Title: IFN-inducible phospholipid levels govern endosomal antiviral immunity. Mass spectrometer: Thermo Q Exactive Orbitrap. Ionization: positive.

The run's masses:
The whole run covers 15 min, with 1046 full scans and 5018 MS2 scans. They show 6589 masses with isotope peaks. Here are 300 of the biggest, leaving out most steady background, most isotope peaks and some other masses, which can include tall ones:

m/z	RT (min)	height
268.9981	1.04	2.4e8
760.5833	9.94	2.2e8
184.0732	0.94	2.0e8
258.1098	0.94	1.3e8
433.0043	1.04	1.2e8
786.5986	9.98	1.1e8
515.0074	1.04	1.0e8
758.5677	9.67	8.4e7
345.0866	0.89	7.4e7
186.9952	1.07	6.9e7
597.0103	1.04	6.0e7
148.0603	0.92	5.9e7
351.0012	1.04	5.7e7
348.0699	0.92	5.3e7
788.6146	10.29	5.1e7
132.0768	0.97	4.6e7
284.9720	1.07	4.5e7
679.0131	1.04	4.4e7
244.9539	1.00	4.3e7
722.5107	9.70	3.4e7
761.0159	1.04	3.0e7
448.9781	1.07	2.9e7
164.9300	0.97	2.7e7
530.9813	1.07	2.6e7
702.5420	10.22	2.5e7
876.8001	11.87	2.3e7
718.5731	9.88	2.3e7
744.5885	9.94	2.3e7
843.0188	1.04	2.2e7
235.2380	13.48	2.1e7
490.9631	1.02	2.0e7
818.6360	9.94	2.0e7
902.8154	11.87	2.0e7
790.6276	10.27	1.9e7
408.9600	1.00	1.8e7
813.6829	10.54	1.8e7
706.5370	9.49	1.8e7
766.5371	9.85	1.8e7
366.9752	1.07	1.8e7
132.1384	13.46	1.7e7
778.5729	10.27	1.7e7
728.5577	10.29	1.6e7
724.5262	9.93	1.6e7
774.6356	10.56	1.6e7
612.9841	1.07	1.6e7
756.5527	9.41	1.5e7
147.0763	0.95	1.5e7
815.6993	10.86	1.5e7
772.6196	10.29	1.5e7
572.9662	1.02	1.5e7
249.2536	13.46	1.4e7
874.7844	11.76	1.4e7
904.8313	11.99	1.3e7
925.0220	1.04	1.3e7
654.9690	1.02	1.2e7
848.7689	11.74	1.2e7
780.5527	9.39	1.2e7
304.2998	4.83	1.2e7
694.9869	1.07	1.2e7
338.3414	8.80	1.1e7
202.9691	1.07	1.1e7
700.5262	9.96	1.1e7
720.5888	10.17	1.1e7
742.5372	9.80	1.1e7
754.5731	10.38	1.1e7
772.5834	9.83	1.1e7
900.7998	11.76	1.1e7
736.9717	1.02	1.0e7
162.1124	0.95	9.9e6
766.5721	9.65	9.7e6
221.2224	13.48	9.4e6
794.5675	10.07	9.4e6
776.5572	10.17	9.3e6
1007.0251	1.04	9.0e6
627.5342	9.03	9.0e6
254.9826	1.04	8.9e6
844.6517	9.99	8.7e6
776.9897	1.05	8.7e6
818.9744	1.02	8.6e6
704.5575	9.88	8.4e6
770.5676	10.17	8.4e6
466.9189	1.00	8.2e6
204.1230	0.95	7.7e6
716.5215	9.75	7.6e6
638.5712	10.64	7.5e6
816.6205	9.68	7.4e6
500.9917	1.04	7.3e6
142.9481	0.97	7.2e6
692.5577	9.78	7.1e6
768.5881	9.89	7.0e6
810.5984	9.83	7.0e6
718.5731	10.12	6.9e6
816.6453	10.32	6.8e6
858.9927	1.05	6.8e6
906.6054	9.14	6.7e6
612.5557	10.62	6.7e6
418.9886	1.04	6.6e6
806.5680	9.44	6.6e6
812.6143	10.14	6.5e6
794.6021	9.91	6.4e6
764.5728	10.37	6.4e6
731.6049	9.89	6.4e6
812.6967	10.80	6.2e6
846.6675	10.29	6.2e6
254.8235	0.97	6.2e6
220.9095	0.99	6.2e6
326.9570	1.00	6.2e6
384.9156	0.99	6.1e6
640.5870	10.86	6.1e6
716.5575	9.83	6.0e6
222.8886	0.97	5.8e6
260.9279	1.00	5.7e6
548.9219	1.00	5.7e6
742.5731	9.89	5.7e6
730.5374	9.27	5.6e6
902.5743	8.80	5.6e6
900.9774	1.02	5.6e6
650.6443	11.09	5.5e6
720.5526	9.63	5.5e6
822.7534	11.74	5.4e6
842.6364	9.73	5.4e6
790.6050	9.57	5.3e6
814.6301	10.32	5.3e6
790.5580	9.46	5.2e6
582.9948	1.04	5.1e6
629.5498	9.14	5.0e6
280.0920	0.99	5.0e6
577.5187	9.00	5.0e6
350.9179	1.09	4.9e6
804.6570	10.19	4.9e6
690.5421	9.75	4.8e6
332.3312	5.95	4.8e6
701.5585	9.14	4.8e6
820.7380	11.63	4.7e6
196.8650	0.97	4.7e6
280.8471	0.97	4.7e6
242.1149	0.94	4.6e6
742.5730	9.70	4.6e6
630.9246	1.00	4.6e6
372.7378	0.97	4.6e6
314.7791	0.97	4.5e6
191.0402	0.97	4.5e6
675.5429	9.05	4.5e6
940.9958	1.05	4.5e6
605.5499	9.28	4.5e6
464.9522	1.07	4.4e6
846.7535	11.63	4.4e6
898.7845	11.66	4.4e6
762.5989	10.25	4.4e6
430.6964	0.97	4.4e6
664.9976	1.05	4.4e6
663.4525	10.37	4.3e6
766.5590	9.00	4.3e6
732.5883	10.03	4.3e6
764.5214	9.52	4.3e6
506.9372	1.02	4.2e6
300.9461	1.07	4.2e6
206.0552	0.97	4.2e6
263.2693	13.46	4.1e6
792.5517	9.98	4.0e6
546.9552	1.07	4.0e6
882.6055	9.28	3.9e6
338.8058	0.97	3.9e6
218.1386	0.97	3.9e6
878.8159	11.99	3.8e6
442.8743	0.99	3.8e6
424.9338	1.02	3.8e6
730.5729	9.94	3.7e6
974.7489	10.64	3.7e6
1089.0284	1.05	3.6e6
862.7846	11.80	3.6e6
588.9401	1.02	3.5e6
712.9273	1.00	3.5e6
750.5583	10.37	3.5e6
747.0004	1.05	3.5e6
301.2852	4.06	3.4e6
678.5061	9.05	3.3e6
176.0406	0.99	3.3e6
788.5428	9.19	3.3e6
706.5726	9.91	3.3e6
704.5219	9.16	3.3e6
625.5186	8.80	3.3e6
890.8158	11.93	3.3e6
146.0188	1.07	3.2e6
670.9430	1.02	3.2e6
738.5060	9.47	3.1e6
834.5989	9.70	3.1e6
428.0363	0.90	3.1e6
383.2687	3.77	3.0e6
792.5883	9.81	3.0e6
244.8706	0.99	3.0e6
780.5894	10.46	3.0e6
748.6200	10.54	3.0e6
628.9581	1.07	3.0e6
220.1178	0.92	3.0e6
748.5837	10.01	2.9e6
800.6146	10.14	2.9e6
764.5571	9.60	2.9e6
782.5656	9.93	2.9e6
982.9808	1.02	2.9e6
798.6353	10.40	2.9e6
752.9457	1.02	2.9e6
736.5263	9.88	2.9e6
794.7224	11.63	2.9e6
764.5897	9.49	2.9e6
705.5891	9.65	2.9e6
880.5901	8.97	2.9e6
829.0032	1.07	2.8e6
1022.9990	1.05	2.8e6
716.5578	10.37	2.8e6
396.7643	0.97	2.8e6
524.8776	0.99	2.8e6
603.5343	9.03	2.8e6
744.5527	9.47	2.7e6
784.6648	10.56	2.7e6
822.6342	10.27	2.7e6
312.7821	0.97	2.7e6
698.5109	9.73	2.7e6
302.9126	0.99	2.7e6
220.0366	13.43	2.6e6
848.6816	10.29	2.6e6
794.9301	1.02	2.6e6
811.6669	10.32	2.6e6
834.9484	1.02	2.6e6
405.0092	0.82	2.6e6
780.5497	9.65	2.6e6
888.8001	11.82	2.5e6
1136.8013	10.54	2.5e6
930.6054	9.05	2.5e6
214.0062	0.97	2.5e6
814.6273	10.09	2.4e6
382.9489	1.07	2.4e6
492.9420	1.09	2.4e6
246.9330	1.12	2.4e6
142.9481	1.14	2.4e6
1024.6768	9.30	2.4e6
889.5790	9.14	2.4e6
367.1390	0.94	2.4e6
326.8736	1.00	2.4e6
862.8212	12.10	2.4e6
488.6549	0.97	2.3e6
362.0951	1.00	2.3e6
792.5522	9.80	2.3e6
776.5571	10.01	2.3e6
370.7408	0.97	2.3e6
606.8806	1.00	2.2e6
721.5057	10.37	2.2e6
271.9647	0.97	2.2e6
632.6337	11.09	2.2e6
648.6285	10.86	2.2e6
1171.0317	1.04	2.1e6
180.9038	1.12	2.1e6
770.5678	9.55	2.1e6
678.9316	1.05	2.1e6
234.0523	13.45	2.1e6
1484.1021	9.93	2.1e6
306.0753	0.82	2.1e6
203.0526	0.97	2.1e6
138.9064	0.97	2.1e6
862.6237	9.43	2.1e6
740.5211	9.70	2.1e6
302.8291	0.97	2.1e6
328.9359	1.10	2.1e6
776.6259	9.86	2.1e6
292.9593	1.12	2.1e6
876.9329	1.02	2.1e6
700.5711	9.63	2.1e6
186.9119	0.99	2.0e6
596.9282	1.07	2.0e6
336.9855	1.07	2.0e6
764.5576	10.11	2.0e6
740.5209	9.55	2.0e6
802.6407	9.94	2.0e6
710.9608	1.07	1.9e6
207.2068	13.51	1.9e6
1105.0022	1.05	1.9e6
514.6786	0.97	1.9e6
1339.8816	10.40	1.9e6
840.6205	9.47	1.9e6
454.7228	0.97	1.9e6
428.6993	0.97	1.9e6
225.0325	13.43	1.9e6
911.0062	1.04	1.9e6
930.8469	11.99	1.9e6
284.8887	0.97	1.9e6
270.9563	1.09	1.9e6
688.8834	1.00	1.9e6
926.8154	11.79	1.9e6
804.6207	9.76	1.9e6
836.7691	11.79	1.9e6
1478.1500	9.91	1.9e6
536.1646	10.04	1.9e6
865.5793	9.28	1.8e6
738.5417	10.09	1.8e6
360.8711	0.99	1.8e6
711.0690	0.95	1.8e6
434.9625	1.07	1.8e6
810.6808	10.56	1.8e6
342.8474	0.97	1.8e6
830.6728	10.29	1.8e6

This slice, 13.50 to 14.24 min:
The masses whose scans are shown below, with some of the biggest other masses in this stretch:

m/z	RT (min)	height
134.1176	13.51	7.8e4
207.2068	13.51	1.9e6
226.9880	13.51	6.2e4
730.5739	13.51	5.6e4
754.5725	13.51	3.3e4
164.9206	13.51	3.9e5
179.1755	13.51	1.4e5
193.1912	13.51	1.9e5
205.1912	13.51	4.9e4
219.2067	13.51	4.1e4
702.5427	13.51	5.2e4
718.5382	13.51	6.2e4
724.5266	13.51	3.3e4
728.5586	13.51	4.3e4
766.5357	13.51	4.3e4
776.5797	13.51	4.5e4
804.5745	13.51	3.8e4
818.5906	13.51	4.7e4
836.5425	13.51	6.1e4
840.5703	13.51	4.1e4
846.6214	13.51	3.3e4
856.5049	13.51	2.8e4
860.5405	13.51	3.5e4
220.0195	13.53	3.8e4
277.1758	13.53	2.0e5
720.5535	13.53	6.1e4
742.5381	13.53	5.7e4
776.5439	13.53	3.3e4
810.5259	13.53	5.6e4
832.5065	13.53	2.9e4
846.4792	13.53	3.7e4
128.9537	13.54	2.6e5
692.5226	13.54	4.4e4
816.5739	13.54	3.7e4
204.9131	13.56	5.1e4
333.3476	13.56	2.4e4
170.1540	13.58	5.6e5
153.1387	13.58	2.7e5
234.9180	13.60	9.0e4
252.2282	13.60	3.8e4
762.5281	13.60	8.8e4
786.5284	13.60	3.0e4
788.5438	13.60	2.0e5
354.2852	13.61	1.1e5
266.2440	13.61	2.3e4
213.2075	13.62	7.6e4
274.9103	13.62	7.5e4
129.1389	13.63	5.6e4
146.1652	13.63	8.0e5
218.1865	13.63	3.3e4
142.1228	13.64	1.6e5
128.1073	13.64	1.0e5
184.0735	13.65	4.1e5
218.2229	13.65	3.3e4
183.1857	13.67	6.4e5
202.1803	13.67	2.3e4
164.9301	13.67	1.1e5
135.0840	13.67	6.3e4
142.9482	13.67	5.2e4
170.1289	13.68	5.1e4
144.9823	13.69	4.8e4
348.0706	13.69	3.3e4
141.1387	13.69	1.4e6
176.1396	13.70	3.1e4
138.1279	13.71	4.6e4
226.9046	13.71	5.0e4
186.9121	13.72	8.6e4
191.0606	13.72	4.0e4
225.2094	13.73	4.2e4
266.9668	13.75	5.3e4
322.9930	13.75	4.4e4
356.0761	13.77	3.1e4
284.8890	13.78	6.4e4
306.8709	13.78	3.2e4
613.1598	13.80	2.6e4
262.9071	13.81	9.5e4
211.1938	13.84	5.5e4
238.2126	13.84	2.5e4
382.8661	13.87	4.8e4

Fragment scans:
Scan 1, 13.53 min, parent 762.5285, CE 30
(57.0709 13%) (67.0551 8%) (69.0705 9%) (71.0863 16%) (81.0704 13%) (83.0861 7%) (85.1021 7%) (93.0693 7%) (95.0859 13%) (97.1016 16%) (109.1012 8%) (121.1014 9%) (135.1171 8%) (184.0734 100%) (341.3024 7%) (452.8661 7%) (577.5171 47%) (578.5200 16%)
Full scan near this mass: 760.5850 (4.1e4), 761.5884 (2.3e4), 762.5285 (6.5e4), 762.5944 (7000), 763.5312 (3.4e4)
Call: Fragments are those of a phosphatidylserine. Mass fits PS 34:1, C40H76NO10P, as [M+H]+.
Peak assignments:
  135.1171 = C10H15+
  121.1014 = C9H13+
  109.1012 = C8H13+
  97.1016 = C7H13+
  95.0859 = C7H11+
  93.0693 = C7H9+
  85.1021 = C6H13+
  83.0861 = C6H11+
  81.0704 = C6H9+
  71.0863 = C5H11+
  69.0705 = C5H9+
  67.0551 = C5H7+
  57.0709 = C4H9+

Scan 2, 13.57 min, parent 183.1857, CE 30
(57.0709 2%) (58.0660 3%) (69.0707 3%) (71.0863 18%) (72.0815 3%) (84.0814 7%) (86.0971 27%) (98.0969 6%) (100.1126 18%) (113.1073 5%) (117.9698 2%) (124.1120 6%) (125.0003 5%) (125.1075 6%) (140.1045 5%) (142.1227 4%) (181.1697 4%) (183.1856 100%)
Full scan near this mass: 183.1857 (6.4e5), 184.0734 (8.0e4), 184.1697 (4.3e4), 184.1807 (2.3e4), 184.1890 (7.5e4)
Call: Composition C11H23N2+; not identified further. (p = 0.99).
Peak assignments:
  183.1856 = precursor
  125.1075 = C7H13N2+
  124.1120 = C8H14N+
  113.1073 = C6H13N2+
  100.1126 = C6H14N+
  98.0969 = C6H12N+
  86.0971 = C5H12N+
  84.0814 = C5H10N+
  72.0815 = C4H10N+
  71.0863 = C5H11+
  69.0707 = C5H9+
  58.0660 = C3H8N+
  57.0709 = C4H9+

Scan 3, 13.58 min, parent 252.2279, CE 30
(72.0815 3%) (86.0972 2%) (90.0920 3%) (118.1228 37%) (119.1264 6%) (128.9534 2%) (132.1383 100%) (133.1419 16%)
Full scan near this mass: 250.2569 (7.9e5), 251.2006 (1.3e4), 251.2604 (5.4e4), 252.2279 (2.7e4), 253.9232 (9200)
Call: By mass alone: 132.1383 C7H18NO+, 118.1228 C6H16NO+.

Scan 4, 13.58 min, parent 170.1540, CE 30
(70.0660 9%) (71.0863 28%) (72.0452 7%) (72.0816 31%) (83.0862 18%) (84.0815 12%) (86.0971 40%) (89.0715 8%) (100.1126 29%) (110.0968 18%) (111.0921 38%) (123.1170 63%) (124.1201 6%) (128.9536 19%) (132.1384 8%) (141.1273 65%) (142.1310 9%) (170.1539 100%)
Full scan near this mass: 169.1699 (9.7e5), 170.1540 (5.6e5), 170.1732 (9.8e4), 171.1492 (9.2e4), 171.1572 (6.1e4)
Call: C10H20NO+; most likely C10H19NO as [M+H]+. No structure assigned. (p = 0.84).
Peak assignments:
  170.1539 = precursor
  141.1273 = C9H17O+
  132.1384 = C7H18NO+
  123.1170 = C9H15+
  110.0968 = C7H12N+
  100.1126 = C6H14N+
  86.0971 = C5H12N+
  84.0815 = C5H10N+
  83.0862 = C6H11+
  72.0816 = C4H10N+
  72.0452 = C3H6NO+
  71.0863 = C5H11+
  70.0660 = C4H8N+

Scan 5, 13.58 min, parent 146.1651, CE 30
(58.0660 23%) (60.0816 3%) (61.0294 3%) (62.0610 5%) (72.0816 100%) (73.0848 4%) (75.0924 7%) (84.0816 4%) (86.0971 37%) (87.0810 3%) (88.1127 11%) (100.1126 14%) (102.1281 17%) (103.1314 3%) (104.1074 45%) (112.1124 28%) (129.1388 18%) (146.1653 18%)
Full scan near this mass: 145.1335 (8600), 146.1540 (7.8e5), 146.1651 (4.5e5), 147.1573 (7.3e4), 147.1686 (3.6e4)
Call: [M+H]+ of C7H19N3, probably spermidine, NCCCCNCCCN. (p = 0.88) Likely class: Organonitrogen compounds. The spectrum may be mixed.
Peak assignments:
  146.1653 = precursor
  129.1388 = C7H17N2+
  102.1281 = C6H16N+
  100.1126 = C6H14N+
  88.1127 = C5H14N+
  86.0971 = C5H12N+
  75.0924 = C3H11N2+
  72.0816 = C4H10N+ from *CCCCN
  58.0660 = C3H8N+
Candidates for C7H19N3 [M+H]+, with the chance of each:
  spermidine, NCCCCNCCCN: 0.88
  not listed: 0.12

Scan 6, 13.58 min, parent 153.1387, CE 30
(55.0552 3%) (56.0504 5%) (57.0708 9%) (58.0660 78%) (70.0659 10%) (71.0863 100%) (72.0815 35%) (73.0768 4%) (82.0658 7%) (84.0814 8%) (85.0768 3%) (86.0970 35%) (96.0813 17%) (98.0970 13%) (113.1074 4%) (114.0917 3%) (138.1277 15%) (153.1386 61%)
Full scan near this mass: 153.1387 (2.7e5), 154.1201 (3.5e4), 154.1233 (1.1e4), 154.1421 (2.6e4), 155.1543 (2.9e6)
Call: Composition C9H17N2+; not identified further. (p = 0.99).
Peak assignments:
  153.1386 = precursor
  98.0970 = C6H12N+
  96.0813 = C6H10N+
  86.0970 = C5H12N+
  84.0814 = C5H10N+
  82.0658 = C5H8N+
  72.0815 = C4H10N+
  71.0863 = C5H11+
  70.0659 = C4H8N+
  58.0660 = C3H8N+
  57.0708 = C4H9+
  56.0504 = C3H6N+

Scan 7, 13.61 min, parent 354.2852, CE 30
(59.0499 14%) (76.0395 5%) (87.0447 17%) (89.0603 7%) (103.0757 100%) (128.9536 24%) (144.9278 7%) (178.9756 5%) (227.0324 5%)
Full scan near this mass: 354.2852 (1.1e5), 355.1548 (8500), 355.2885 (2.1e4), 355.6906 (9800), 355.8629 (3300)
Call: C17H40NO6+; most likely C17H36O6 as [M+NH4]+. No structure assigned. (p = 0.90).
Peak assignments:
  103.0757 = C5H11O2+
  89.0603 = C4H9O2+
  87.0447 = C4H7O2+
  59.0499 = C3H7O+
Candidates for C17H36O6 [M+NH4]+, with the chance of each:
  CCCCOCCOCCOCOCCOCCOCCCC: 0.23
  not listed: 0.77

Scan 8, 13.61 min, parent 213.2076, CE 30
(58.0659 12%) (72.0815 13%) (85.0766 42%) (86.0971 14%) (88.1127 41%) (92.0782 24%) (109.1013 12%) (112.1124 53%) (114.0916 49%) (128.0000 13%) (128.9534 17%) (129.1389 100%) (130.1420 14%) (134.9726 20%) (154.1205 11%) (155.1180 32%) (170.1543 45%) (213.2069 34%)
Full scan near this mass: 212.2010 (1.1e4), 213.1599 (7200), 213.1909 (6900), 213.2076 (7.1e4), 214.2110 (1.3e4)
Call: Tentative composition C11H25N4+. (p = 0.51).
Peak assignments:
  213.2069 = precursor
  129.1389 = C7H17N2+
  112.1124 = C7H14N+
  109.1013 = C8H13+
  88.1127 = C5H14N+
  86.0971 = C5H12N+
  85.0766 = C4H9N2+
  72.0815 = C4H10N+
  58.0659 = C3H8N+

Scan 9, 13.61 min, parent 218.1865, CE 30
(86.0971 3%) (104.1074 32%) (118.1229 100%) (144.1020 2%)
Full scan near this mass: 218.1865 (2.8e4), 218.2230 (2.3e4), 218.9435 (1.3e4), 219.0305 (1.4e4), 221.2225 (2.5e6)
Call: Ranked ion formulas (unconfirmed): C10H24N3O2+, score 0.84. Top candidate: [M+H]+ of C10H23N3O2. Under C10H24N3O2+: peaks explained: 118.1229 C6H16NO+, 104.1074 C5H14NO+. The spectrum may be mixed.

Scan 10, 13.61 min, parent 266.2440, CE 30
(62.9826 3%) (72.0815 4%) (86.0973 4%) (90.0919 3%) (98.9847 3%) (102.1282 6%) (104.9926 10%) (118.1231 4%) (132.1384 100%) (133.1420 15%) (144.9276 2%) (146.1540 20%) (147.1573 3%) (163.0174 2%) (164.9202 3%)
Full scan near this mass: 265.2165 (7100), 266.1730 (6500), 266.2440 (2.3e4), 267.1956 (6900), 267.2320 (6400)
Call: By mass alone: 146.1540 C8H20NO+, 132.1384 C7H18NO+, 102.1282 C6H16N+.

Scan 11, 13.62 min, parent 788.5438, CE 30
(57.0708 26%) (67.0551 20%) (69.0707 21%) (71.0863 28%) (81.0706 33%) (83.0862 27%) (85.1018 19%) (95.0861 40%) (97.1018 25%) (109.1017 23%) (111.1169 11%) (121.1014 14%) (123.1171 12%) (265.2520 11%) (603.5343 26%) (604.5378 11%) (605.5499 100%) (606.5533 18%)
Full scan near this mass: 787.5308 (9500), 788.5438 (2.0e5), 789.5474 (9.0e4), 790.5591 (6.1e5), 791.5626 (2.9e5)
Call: Probably PS 36:2, C42H78NO10P, as [M+H]+. (p = 0.89).
Peak assignments:
  605.5499 = C39H73O4+
  603.5343 = C39H71O4+
  123.1171 = C9H15+
  121.1014 = C9H13+
  111.1169 = C8H15+
  109.1017 = C8H13+
  97.1018 = C7H13+
  95.0861 = C7H11+
  85.1018 = C6H13+
  83.0862 = C6H11+
  81.0706 = C6H9+
  71.0863 = C5H11+
  69.0707 = C5H9+
  67.0551 = C5H7+
  57.0708 = C4H9+

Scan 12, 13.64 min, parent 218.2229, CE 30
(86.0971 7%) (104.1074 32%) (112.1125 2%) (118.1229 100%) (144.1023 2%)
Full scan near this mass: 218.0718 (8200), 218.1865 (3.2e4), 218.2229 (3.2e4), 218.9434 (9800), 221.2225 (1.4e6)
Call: Tentative composition C11H28N3O+. The call may need more than this one scan. (p = 0.69) The spectrum may be mixed.
Peak assignments:
  118.1229 = C6H16NO+
  104.1074 = C5H14NO+
  86.0971 = C5H12N+

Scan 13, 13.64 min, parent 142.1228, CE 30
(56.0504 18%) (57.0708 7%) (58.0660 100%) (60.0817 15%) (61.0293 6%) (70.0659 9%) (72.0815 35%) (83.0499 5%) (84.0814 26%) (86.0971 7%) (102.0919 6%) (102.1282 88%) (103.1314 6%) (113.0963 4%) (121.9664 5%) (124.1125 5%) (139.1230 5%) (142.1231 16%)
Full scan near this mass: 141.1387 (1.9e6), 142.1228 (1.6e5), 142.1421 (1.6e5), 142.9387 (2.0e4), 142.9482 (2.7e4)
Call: C8H16NO+; most likely C8H15NO as [M+H]+. No structure assigned. (p = 0.80) The spectrum may be mixed.
Peak assignments:
  142.1231 = precursor
  124.1125 = C8H14N+
  113.0963 = C7H13O+
  102.0919 = C5H12NO+
  86.0971 = C5H12N+
  84.0814 = C5H10N+
  83.0499 = C5H7O+
  72.0815 = C4H10N+
  70.0659 = C4H8N+
  60.0817 = C3H10N+
  58.0660 = C3H8N+
  57.0708 = C4H9+
  56.0504 = C3H6N+

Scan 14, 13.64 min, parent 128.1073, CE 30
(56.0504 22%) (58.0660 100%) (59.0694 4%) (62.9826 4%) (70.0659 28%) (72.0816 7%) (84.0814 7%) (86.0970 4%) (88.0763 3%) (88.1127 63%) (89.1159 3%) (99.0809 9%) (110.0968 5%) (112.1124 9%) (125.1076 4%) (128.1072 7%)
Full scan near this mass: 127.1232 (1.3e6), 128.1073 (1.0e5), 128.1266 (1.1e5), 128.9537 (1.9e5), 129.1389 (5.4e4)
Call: C7H14NO+; most likely C7H13NO as [M+H]+. No structure assigned. (p = 0.86) The spectrum may be mixed.
Peak assignments:
  128.1072 = precursor
  110.0968 = C7H12N+
  99.0809 = C6H11O+
  86.0970 = C5H12N+
  84.0814 = C5H10N+
  72.0816 = C4H10N+
  70.0659 = C4H8N+
  58.0660 = C3H8N+
  56.0504 = C3H6N+

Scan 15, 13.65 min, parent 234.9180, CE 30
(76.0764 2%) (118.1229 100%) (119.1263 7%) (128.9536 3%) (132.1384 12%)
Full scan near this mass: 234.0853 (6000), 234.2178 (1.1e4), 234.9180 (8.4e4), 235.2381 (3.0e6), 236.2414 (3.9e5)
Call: Unassigned. The spectrum may be mixed.

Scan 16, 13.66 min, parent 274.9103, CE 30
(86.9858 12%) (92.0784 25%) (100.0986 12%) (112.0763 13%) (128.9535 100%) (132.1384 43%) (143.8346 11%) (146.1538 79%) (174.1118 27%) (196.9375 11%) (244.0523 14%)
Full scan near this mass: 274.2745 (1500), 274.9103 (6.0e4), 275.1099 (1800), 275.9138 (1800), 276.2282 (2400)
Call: No annotation.

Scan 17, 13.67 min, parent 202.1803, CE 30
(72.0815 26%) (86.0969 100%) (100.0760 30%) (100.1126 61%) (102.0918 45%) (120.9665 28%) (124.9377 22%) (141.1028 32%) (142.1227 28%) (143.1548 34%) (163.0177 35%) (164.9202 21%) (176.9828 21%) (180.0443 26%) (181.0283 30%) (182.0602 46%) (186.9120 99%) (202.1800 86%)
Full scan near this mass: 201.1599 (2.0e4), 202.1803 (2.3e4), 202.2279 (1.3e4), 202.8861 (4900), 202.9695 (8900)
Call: Tentative composition C11H24NO2+. Much of the strong signal is not assigned to this ion. The spectrum may be mixed.

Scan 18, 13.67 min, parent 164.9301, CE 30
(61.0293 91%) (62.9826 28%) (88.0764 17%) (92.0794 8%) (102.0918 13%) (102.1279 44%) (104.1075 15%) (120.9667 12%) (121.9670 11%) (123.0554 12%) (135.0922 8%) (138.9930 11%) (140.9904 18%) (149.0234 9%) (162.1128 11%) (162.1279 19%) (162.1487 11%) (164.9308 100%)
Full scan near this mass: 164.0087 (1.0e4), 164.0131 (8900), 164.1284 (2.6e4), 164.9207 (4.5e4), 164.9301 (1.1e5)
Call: Unassigned.

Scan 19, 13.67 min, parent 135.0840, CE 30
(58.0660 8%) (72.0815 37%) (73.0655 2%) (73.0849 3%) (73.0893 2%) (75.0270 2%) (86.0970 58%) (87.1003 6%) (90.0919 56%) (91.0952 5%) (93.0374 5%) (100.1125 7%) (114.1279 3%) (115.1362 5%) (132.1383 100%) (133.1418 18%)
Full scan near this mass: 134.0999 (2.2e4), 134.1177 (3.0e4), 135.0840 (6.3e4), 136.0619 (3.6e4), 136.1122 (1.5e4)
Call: By mass alone: 72.0815 C4H10N+, 58.0660 C3H8N+.

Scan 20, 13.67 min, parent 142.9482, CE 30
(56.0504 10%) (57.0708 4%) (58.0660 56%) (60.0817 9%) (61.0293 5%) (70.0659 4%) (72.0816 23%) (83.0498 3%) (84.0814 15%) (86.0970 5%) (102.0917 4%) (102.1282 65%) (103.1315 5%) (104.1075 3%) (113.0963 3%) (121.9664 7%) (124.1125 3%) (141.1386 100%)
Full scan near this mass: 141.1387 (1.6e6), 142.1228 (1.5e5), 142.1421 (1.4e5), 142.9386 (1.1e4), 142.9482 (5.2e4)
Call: Unassigned. The spectrum may be mixed.

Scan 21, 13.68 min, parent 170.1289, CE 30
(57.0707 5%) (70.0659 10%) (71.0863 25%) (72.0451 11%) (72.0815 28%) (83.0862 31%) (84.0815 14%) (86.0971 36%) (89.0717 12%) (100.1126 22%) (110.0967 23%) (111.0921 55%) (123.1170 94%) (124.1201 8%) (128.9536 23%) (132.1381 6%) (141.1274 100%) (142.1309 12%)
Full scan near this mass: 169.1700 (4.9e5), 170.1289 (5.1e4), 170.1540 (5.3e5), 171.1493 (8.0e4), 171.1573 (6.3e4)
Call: Tentative composition C8H16N3O+. (p = 0.59) The spectrum may be mixed.
Peak assignments:
  111.0921 = C6H11N2+
  110.0967 = C7H12N+
  100.1126 = C6H14N+
  89.0717 = C3H9N2O+
  86.0971 = C5H12N+
  84.0815 = C5H10N+
  83.0862 = C6H11+
  72.0815 = C4H10N+
  72.0451 = C3H6NO+
  71.0863 = C5H11+
  70.0659 = C4H8N+
  57.0707 = C4H9+

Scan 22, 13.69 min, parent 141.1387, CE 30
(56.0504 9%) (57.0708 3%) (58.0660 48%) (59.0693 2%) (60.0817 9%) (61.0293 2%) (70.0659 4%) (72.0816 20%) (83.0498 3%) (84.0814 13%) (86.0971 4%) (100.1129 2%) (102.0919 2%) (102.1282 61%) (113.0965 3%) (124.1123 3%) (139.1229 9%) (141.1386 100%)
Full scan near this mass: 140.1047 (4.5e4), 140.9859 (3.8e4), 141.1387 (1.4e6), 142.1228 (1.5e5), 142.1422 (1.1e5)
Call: C8H17N2+; most likely C8H16N2 as [M+H]+. No structure assigned. (p = 0.72).
Peak assignments:
  141.1386 = precursor
  124.1123 = C8H14N+
  102.1282 = C6H16N+
  86.0971 = C5H12N+
  84.0814 = C5H10N+
  72.0816 = C4H10N+
  70.0659 = C4H8N+
  60.0817 = C3H10N+
  58.0660 = C3H8N+
  57.0708 = C4H9+
  56.0504 = C3H6N+

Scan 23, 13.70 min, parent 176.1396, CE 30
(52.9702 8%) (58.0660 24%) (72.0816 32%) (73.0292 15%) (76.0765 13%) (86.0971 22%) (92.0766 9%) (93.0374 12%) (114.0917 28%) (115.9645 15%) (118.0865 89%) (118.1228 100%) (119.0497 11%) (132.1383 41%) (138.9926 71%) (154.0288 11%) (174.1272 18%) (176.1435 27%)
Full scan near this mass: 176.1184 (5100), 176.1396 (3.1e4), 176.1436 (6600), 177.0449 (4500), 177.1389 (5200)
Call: By mass alone: 132.1383 C7H18NO+, 118.1228 C6H16NO+, 118.0865 C5H12NO2+, 114.0917 C6H12NO+, 86.0971 C5H12N+, 76.0765 C3H10NO+, 73.0292 C3H5O2+, 72.0816 C4H10N+, 58.0660 C3H8N+. Often a marker: 86.0971 (leucine or isoleucine immonium); isomers are possible.

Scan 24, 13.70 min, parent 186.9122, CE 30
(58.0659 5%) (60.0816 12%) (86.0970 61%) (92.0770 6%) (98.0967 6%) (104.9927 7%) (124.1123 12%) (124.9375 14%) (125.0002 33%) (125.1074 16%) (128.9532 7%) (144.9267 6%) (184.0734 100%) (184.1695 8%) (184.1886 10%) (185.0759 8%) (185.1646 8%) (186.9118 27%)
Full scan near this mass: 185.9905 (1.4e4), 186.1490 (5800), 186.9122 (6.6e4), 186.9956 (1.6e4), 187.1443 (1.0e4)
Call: Not annotated.

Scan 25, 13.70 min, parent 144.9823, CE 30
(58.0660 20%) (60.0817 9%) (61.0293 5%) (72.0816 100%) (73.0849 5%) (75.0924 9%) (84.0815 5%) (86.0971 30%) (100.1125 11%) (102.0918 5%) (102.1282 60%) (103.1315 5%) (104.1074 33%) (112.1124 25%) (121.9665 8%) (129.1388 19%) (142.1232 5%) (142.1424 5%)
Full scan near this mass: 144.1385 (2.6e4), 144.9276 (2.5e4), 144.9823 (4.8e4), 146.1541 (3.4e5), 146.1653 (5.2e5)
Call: No confident match or formula. The spectrum may be mixed.

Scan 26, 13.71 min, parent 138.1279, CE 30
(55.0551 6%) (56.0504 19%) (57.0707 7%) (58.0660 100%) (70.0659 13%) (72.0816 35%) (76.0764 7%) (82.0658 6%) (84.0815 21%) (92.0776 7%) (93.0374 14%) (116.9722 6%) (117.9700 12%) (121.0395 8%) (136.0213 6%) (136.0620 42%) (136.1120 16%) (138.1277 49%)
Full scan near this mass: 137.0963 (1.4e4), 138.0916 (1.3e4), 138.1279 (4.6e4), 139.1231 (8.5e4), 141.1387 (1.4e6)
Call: Composition C9H16N+; not identified further. (p = 0.90).
Peak assignments:
  138.1277 = precursor
  84.0815 = C5H10N+
  82.0658 = C5H8N+
  72.0816 = C4H10N+
  70.0659 = C4H8N+
  58.0660 = C3H8N+
  57.0707 = C4H9+
  56.0504 = C3H6N+
  55.0551 = C4H7+

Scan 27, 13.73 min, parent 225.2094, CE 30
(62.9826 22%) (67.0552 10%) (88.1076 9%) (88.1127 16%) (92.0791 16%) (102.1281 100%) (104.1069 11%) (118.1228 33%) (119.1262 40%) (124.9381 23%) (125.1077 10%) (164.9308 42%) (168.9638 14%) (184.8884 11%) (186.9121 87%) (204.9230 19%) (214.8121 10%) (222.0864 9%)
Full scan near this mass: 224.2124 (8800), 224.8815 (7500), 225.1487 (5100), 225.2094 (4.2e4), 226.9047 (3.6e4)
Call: By mass alone: 125.1077 C7H13N2+, 102.1281 C6H16N+, 88.1127 C5H14N+.

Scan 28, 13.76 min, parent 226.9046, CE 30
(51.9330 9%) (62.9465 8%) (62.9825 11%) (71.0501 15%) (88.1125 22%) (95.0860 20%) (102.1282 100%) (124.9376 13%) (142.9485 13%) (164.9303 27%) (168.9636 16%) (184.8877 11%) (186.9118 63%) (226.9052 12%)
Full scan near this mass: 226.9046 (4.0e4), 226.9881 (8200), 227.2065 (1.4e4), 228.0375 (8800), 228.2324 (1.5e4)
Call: Reads as inorganic or metal-containing ion. A better scan would help confirm this. (p = 0.78) The spectrum may be mixed.

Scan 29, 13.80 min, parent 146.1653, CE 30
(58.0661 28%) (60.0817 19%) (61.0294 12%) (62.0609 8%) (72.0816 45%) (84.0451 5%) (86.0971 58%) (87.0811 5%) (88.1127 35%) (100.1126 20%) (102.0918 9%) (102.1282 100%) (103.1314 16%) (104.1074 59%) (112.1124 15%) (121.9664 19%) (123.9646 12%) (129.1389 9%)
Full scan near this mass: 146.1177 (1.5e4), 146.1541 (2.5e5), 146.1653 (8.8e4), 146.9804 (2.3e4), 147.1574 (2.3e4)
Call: C7H20N3+; most likely C7H19N3 as [M+H]+. No structure assigned. (p = 0.97). Likely class: Organonitrogen compounds.
Peak assignments:
  129.1389 = C7H17N2+
  102.1282 = C6H16N+
  100.1126 = C6H14N+
  88.1127 = C5H14N+
  86.0971 = C5H12N+
  72.0816 = C4H10N+
  60.0817 = C3H10N+
  58.0661 = C3H8N+
Candidates for C7H19N3 [M+H]+, with the chance of each:
  spermidine, NCCCCNCCCN: 0.49
  not listed: 0.51

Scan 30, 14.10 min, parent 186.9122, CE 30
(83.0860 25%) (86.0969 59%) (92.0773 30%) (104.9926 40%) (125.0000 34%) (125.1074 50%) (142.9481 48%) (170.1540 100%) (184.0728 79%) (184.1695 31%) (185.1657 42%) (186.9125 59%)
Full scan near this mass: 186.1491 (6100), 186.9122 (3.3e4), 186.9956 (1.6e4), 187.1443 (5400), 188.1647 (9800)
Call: No confident match or formula. The spectrum may be mixed.

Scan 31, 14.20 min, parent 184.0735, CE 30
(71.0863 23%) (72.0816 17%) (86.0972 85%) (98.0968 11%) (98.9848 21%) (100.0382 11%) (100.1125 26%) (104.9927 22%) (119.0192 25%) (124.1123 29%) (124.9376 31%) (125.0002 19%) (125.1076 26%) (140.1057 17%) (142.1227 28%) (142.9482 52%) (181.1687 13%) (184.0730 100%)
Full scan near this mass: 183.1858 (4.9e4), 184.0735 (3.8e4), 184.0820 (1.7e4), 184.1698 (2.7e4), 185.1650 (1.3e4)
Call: Tentative composition C5H15NO4P+. The spectrum may be mixed.

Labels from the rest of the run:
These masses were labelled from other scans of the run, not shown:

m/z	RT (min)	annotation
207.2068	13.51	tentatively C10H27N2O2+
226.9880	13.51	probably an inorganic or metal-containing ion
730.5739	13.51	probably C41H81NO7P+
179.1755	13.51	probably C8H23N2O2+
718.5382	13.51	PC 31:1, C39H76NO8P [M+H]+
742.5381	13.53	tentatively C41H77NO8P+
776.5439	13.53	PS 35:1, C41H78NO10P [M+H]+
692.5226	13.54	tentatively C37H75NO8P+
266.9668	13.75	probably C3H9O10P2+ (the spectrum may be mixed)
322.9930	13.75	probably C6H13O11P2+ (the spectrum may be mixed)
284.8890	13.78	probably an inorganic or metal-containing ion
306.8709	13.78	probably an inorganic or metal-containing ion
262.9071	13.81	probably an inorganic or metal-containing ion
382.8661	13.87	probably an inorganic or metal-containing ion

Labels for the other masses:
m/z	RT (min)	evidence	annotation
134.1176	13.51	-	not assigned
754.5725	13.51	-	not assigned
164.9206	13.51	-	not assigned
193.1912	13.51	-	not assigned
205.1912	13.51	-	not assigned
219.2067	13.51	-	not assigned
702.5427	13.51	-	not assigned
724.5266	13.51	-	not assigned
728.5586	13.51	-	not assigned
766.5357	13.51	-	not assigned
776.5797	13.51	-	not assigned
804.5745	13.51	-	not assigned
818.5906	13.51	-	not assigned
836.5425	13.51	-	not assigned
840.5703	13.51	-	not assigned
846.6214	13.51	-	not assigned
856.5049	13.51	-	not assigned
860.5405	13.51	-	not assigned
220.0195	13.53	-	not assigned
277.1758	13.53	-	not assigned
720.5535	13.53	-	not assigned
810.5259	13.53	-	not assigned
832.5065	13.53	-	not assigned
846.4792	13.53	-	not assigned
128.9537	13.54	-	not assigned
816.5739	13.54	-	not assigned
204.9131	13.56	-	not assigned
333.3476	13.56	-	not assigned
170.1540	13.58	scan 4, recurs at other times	probably C10H19NO [M+H]+ (perhaps background, or a peak's tail)
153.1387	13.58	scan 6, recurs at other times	C9H17N2+ (perhaps background, or a peak's tail)
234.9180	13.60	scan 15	not assigned
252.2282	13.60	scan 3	not assigned
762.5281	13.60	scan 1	PS 34:1, C40H76NO10P [M+H]+
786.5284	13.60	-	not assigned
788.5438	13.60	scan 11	likely PS 36:2, C42H78NO10P [M+H]+
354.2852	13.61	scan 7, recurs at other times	probably C17H36O6 [M+NH4]+ (perhaps background, or a peak's tail)
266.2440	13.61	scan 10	not assigned
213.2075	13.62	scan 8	tentatively C11H25N4+
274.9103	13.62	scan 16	not assigned
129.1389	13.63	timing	probably [M+H-NH3]+ of the molecule that gives 146.1652 (likely spermidine)
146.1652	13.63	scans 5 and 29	likely spermidine, C7H19N3 [M+H]+ (the spectrum may be mixed)
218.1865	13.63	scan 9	not assigned
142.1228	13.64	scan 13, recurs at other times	probably C8H15NO [M+H]+ (the spectrum may be mixed) (perhaps background, or a peak's tail)
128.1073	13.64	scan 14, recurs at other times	probably C7H13NO [M+H]+ (the spectrum may be mixed) (perhaps background, or a peak's tail)
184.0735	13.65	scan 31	tentatively C5H15NO4P+ (the spectrum may be mixed)
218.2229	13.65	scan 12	tentatively C11H28N3O+ (the spectrum may be mixed)
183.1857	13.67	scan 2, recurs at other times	C11H23N2+ (perhaps background, or a peak's tail)
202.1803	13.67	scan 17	tentatively C11H24NO2+ (the spectrum may be mixed)
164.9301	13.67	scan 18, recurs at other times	not assigned (perhaps background, or a peak's tail)
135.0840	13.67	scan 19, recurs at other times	not assigned (perhaps background, or a peak's tail)
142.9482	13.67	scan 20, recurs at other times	not assigned (perhaps background, or a peak's tail)
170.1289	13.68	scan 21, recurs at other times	tentatively C8H16N3O+ (the spectrum may be mixed) (perhaps background, or a peak's tail)
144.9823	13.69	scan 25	not assigned
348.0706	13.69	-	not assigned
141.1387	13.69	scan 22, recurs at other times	probably C8H16N2 [M+H]+ (perhaps background, or a peak's tail)
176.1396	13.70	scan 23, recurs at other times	not assigned (perhaps background, or a peak's tail)
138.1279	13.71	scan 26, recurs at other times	C9H16N+ (perhaps background, or a peak's tail)
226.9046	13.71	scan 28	probably an inorganic or metal-containing ion
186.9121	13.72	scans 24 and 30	not assigned
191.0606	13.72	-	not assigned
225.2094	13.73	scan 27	not assigned
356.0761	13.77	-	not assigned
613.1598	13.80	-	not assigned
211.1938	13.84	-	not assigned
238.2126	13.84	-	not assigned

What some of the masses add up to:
- At 13.63 min, 2 masses probably come from one molecule, likely spermidine (C7H19N3): 146.1652 [M+H]+ and 129.1389 [M+H-NH3]+.